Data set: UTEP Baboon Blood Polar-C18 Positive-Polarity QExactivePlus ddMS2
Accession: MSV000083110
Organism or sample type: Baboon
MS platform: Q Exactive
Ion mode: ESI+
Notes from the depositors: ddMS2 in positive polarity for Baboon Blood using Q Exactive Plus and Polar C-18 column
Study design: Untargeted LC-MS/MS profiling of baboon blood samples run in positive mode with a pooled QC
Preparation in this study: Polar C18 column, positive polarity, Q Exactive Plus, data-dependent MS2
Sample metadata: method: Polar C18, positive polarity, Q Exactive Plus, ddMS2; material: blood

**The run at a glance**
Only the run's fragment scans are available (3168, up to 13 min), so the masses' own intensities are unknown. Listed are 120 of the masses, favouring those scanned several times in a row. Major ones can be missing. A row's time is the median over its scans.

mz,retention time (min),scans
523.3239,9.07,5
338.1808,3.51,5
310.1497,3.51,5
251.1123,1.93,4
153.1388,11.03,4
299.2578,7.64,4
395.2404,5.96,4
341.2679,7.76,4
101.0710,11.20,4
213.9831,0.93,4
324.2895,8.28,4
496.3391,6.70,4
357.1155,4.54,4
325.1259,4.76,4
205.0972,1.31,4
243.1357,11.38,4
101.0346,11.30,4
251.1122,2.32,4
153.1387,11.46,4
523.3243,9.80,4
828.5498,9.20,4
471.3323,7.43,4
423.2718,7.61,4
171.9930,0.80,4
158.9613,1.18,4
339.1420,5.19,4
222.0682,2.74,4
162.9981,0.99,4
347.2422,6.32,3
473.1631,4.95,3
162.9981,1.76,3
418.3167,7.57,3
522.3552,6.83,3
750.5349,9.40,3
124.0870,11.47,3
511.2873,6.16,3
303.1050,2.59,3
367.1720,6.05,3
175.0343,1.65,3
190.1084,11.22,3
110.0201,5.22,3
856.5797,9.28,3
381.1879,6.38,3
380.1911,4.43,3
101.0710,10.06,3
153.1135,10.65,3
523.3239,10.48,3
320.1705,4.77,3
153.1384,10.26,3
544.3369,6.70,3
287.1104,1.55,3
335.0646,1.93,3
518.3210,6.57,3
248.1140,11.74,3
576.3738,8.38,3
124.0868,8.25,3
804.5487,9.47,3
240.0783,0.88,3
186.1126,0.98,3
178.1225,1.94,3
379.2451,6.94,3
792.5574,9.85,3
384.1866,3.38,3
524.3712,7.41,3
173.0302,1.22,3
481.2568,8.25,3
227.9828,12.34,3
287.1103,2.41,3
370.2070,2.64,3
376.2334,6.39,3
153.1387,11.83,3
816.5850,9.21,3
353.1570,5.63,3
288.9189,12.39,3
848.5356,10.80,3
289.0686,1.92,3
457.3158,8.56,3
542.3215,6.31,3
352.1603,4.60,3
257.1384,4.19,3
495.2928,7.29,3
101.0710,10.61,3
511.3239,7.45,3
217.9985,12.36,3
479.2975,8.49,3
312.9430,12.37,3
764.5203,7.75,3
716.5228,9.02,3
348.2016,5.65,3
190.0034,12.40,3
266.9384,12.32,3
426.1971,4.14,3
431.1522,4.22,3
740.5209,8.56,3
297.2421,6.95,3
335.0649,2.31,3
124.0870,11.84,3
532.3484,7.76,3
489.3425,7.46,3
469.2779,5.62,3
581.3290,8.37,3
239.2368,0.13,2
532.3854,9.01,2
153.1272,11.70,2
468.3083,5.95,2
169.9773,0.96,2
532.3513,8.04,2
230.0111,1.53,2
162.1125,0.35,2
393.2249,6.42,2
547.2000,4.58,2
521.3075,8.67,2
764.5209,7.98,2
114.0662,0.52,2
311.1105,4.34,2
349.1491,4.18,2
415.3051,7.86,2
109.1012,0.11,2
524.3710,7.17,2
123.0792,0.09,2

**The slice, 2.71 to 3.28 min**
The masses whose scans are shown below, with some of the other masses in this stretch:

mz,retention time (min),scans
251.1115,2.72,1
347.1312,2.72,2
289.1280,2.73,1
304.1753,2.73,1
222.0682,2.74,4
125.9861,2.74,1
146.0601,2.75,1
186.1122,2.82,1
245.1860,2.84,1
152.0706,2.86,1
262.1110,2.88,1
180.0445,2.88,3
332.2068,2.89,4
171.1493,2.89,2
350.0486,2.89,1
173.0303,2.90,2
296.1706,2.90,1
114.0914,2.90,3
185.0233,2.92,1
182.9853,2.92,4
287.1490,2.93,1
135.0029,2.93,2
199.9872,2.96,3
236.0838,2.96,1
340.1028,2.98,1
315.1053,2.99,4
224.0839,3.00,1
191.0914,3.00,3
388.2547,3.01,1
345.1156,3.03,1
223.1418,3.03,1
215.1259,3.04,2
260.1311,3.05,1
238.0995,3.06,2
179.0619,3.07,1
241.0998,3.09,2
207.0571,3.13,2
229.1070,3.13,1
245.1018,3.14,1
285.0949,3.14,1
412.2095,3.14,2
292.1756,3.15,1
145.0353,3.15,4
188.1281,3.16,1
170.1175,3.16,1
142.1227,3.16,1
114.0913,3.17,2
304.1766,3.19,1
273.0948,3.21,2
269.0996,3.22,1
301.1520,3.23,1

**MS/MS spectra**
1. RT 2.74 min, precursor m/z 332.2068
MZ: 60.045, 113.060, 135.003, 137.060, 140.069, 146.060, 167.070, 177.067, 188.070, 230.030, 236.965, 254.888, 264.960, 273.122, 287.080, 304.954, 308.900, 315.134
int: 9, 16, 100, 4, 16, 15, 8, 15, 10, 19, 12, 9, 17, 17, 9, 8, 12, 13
Fragments with one fitting formula: 113.060 C6H9O2+, 60.045 C2H6NO+. No formula scored well. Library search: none.

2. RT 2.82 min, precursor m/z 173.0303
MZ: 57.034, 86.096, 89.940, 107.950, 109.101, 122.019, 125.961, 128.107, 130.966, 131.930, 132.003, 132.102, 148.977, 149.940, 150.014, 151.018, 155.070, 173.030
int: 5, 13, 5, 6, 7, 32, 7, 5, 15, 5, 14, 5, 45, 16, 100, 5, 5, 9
No formula scored well. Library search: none.

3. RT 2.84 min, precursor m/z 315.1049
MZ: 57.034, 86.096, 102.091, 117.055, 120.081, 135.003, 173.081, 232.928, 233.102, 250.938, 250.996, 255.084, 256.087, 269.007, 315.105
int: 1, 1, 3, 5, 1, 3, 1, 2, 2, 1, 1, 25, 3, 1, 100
Assigned ions: 255.084 C10H16NaO6+, 233.102 C10H17O6+, 117.055 C5H9O3+. C12H20NaO8+; most likely C12H20O8 as [M+Na]+. No structure assigned. Confidence 0.96. Likely class: Glycerolipids.

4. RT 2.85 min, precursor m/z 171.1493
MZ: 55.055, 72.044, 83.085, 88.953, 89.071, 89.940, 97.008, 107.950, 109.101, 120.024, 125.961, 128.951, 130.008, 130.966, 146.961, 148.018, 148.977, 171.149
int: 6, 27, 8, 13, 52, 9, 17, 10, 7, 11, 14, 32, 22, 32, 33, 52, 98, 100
Peaks explained: 89.071 C3H9N2O+, 72.044 C3H6NO+. Best ion formula, uncertain: C9H19N2O+. Some main peaks are unassigned, so the spectrum may be mixed.

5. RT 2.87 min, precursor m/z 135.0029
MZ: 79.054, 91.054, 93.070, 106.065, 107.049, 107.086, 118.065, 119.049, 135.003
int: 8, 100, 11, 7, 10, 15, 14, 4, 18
No formula scored well. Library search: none.

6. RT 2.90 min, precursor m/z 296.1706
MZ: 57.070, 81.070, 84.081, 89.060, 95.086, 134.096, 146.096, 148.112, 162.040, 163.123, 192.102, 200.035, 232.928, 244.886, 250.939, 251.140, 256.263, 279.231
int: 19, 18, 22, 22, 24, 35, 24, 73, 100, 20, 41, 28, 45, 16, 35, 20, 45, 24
Fragments with one fitting formula: 163.123 C10H15N2+, 95.086 C7H11+, 89.060 C4H9O2+, 84.081 C5H10N+, 57.070 C4H9+. Often a marker: 89.060 (polyethylene glycol unit), 84.081 (lysine or pipecolate immonium); isomers are possible. No formula scored well. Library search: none.

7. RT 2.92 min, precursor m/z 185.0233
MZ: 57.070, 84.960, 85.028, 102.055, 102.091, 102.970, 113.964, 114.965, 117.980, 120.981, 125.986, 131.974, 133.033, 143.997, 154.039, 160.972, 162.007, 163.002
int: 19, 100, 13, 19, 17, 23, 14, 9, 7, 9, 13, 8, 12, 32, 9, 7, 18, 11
No formula scored well. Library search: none.

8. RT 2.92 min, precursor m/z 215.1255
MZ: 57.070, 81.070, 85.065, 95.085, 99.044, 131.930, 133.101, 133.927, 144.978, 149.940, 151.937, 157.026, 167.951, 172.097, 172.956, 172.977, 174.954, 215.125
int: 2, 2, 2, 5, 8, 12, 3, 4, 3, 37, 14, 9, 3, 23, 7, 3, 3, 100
Best ion formula, uncertain: C9H20NaO4+. The call may need more than this one scan.

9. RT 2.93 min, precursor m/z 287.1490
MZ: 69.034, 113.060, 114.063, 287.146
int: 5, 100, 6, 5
Assigned product ions: 113.060 C6H9O2+, 69.034 C4H5O+. [M+H]+ of C14H22O6; a weak lead is C=C(C)C(=O)OCCOCCOCCOC(=O)C(=C)C or something close to it. Confidence 0.52.
Possible structures for C14H22O6 [M+H]+ (probability):
C=C(C)C(=O)OCCOCCOCCOC(=O)C(=C)C 40%
something else 60%

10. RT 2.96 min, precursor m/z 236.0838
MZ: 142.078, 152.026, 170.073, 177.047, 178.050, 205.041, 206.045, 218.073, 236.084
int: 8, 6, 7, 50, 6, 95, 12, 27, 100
Losses from the precursor: H2O to 218.073, CH5N to 205.041. Tentatively 6-(2-chlorophenyl)-6-(methylamino)cyclohex-2-en-1-one, CNC1(c2ccccc2Cl)CCC=CC1=O (C13H14ClNO, [M+H]+). Confidence 0.53. Likely class: Benzene and substituted derivatives.
Possible structures for C13H14ClNO [M+H]+ (probability):
6-(2-chlorophenyl)-6-(methylamino)cyclohex-2-en-1-one, CNC1(c2ccccc2Cl)CCC=CC1=O 53%
something else 47%

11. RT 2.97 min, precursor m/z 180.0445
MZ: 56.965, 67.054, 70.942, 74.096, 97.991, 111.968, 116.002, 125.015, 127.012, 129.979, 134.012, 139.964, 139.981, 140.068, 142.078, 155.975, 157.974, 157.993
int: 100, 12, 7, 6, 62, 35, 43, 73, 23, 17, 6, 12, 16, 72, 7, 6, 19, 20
No formula scored well. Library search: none.

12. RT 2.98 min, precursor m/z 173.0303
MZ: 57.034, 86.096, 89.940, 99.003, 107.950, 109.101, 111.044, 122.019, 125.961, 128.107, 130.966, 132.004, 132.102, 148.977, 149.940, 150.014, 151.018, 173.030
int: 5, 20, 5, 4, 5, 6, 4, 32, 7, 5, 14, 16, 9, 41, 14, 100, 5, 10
No formula scored well. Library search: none.

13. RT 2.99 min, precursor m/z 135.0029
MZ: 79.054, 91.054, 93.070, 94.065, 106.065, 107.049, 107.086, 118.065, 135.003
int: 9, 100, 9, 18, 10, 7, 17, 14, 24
No formula scored well. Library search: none.

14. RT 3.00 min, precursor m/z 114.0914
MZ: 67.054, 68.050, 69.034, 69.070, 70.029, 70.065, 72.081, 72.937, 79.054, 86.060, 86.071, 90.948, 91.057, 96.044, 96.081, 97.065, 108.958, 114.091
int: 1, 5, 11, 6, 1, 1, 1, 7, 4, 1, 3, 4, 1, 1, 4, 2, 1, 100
Losses from the precursor: H2O + NH3 to 79.054, CH3NO to 69.070, C2H7N to 69.034, C2H6O to 68.050. Fragments: 69.070 C5H9+, 69.034 C4H5O+. Tentatively Caprolactam, OC1=NCCCCC1 (C6H11NO, [M+H]+). Confidence 0.66.
Possible structures (probability):
Caprolactam, OC1=NCCCCC1 as [M+H]+ 66%
Aminocaproic acid, NCCCCCC(=O)O as [M+H-H2O]+ 4%
something else 30%

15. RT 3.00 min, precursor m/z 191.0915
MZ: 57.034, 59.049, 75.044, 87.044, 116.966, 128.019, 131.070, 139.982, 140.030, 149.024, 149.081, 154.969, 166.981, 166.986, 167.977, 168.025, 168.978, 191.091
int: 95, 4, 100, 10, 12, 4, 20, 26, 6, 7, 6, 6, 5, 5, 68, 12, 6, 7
Losses from the precursor: C2H4O2 to 131.070. C8H15O5+; most likely C8H14O5 as [M+H]+. No structure assigned. Confidence 0.78.

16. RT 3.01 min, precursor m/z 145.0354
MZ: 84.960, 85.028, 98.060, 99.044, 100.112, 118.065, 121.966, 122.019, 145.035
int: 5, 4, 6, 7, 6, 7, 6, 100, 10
Fragments with one fitting formula: 99.044 C5H7O2+. No formula scored well. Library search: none.

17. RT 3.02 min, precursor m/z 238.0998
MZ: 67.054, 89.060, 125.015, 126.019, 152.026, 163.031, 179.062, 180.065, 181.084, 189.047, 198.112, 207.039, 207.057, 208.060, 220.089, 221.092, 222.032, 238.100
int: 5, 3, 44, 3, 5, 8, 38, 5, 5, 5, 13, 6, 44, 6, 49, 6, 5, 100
Losses from the precursor: H2O to 220.089, CH5N to 207.057. [M+H]+ of C13H16ClNO, probably Ketamine, CNC1(c2ccccc2Cl)CCCCC1=O. Confidence 0.81. Likely class: Benzene and substituted derivatives.
Possible structures for C13H16ClNO [M+H]+ (probability):
Ketamine, CNC1(c2ccccc2Cl)CCCCC1=O 81%
1-(2-Chloro-N-methylbenzimidoyl)cyclopentanol, CN=C(c1ccccc1Cl)C1(O)CCCC1 5%
1-(2-chlorophenyl)-2-methyliminocyclohexan-1-ol, CN=C1CCCCC1(O)c1ccccc1Cl 4%
something else 10%

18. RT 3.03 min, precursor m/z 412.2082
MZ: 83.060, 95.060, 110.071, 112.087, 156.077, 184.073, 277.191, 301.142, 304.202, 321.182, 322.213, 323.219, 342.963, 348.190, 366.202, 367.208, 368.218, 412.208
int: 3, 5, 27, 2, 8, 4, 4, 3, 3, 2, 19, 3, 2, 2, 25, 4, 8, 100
Losses from the precursor: CO2 to 368.218, CH2O2 to 366.202. Fragments with one fitting formula: 156.077 C6H10N3O2+, 112.087 C5H10N3+, 110.071 C5H8N3+, 95.060 C5H7N2+, 83.060 C4H7N2+. Often a marker: 110.071 (histidine immonium); isomers are possible. Candidate ion formulas, none certain: C19H30N3O7+, score 0.52. Top candidate: [M+H]+ of C19H29N3O7. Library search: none.

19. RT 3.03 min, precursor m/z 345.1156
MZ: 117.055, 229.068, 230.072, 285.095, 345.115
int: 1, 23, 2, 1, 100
Fragments with one fitting formula: 117.055 C5H9O3+. Candidate ion formulas, none certain: C19H21O4S+, score 0.85. Top candidate: [M+H]+ of C19H20O4S. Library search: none.

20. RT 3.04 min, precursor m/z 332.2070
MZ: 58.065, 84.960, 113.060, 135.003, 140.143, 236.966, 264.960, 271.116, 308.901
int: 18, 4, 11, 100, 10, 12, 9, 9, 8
Fragments with one fitting formula: 140.143 C9H18N+, 113.060 C6H9O2+, 58.065 C3H8N+. No formula scored well. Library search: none.

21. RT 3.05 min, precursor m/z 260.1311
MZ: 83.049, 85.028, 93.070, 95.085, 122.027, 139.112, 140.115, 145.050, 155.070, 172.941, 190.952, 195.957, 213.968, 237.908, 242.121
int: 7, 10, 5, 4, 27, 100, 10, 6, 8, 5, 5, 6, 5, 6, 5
C12H22NO3S+; most likely C12H21NO3S as [M+H]+. No structure assigned. Confidence 0.71. Likely class: Carboxylic acids and derivatives.

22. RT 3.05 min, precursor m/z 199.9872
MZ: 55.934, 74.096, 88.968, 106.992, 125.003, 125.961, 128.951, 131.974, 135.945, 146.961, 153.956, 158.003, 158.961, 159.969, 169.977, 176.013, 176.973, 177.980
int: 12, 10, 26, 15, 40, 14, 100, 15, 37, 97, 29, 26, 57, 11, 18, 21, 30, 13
Reads as iron adduct ion (FeC5H8N2O3+). Confidence 0.95.

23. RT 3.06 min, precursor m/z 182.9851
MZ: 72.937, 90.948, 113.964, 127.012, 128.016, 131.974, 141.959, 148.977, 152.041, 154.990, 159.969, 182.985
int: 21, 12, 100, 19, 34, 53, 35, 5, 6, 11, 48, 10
Reads as inorganic or metal-containing ion. Confidence 0.80.

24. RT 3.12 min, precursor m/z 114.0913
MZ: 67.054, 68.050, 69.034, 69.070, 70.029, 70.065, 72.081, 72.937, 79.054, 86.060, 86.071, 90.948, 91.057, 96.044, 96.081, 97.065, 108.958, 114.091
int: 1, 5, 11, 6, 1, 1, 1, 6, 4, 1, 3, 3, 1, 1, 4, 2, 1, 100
Losses from the precursor: H2O + NH3 to 79.054, CH3NO to 69.070, C2H7N to 69.034, C2H6O to 68.050. Fragments: 97.065 C6H9O+, 96.081 C6H10N+, 79.054 C6H7+, 69.070 C5H9+, 69.034 C4H5O+, 68.050 C4H6N+. Tentatively Caprolactam, OC1=NCCCCC1 (C6H11NO, [M+H]+). Confidence 0.66.
Possible structures (probability):
Caprolactam, OC1=NCCCCC1 as [M+H]+ 66%
Aminocaproic acid, NCCCCCC(=O)O as [M+H-H2O]+ 4%
something else 30%

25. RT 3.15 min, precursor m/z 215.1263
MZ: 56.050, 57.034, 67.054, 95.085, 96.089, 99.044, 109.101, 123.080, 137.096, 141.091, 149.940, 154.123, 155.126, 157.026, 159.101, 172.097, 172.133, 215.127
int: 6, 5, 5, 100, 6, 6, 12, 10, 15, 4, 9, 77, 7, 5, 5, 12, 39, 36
Fragments with one fitting formula: 172.097 C8H14NO3+, 154.123 C9H16NO+, 137.096 C9H13O+, 109.101 C8H13+, 95.085 C7H11+. No formula scored well. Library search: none.

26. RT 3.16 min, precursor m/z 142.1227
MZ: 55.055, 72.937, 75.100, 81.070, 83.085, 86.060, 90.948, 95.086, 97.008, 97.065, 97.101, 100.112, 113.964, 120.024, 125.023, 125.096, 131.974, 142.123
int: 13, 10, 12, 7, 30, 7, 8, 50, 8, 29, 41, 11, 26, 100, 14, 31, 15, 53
Losses from the precursor: NH3 to 125.096, C2H2O to 100.112, CH3NO to 97.101, C2H7N to 97.065. C8H16NO+; most likely C8H15NO as [M+H]+. No structure assigned. Confidence 0.73.

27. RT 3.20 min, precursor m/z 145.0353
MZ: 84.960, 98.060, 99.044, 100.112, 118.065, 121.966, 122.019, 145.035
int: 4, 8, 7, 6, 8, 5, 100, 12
Fragments with one fitting formula: 99.044 C5H7O2+. No formula scored well. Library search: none.

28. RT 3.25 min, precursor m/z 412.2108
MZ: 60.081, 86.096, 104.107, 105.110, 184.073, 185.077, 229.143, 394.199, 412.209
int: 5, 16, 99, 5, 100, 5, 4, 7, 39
A weak lead: LPC 9:1;O, C17H34NO8P, [M+H]+. Confidence 0.75.

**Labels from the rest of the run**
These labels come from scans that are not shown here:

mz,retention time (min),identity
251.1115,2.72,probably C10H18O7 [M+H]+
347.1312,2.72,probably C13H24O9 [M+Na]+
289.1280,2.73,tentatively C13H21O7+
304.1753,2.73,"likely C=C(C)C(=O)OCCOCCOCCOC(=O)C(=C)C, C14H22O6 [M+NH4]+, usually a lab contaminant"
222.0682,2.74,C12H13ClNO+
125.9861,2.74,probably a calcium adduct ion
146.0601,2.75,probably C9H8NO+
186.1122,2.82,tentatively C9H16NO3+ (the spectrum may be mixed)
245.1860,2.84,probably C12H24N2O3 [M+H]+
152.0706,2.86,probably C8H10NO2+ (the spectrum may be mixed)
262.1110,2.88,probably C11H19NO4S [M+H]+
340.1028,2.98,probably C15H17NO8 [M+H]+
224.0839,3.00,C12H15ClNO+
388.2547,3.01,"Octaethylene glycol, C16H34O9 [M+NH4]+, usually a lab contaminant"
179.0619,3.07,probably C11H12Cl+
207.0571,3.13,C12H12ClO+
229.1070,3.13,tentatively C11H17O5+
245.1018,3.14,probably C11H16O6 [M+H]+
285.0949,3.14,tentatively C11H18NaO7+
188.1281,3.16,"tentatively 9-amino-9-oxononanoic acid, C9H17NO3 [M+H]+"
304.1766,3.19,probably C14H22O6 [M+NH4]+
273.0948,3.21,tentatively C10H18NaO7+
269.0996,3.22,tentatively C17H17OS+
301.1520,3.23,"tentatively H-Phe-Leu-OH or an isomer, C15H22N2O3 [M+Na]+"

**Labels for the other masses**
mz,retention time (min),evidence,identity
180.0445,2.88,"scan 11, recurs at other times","unassigned (perhaps background, or a peak's tail)"
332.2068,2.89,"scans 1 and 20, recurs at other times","unassigned (perhaps background, or a peak's tail)"
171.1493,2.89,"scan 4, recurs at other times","tentatively C9H19N2O+ (the spectrum may be mixed) (perhaps background, or a peak's tail)"
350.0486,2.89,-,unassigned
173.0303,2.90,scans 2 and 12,unassigned
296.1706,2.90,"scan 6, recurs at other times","unassigned (perhaps background, or a peak's tail)"
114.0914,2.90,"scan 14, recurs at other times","tentatively Caprolactam, C6H11NO [M+H]+, usually a lab contaminant (perhaps background, or a peak's tail)"
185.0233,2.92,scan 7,unassigned
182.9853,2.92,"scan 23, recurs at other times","probably an inorganic or metal-containing ion (perhaps background, or a peak's tail)"
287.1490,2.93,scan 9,"tentatively C=C(C)C(=O)OCCOCCOCCOC(=O)C(=C)C or an isomer, C14H22O6 [M+H]+, usually a lab contaminant"
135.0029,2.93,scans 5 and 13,unassigned
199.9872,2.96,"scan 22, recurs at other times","probably an iron adduct ion (perhaps background, or a peak's tail)"
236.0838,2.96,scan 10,"tentatively 6-(2-chlorophenyl)-6-(methylamino)cyclohex-2-en-1-one, C13H14ClNO [M+H]+"
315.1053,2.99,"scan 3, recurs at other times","probably C12H20O8 [M+Na]+ (perhaps background, or a peak's tail)"
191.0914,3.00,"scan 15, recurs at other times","probably C8H14O5 [M+H]+ (perhaps background, or a peak's tail)"
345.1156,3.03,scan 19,unassigned
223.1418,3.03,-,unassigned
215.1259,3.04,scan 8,tentatively C9H20NaO4+
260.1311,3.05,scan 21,probably C12H21NO3S [M+H]+
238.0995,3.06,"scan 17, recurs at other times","likely Ketamine, C13H16ClNO [M+H]+ (perhaps background, or a peak's tail)"
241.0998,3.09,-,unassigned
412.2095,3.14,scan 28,"tentatively LPC 9:1;O, C17H34NO8P [M+H]+"
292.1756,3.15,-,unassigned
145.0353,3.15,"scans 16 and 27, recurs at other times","unassigned (perhaps background, or a peak's tail)"
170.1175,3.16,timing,probably [M+H-H2O]+ of the molecule that gives 188.1281 (tentatively 9-amino-9-oxononanoic acid)
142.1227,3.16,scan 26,probably C8H15NO [M+H]+
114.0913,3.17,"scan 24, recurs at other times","tentatively Caprolactam, C6H11NO [M+H]+, usually a lab contaminant (perhaps background, or a peak's tail)"

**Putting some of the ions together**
- At 3.16 min, 2 masses probably come from one molecule, tentatively 9-amino-9-oxononanoic acid (C9H17NO3): 188.1281 [M+H]+ and 170.1175 [M+H-H2O]+.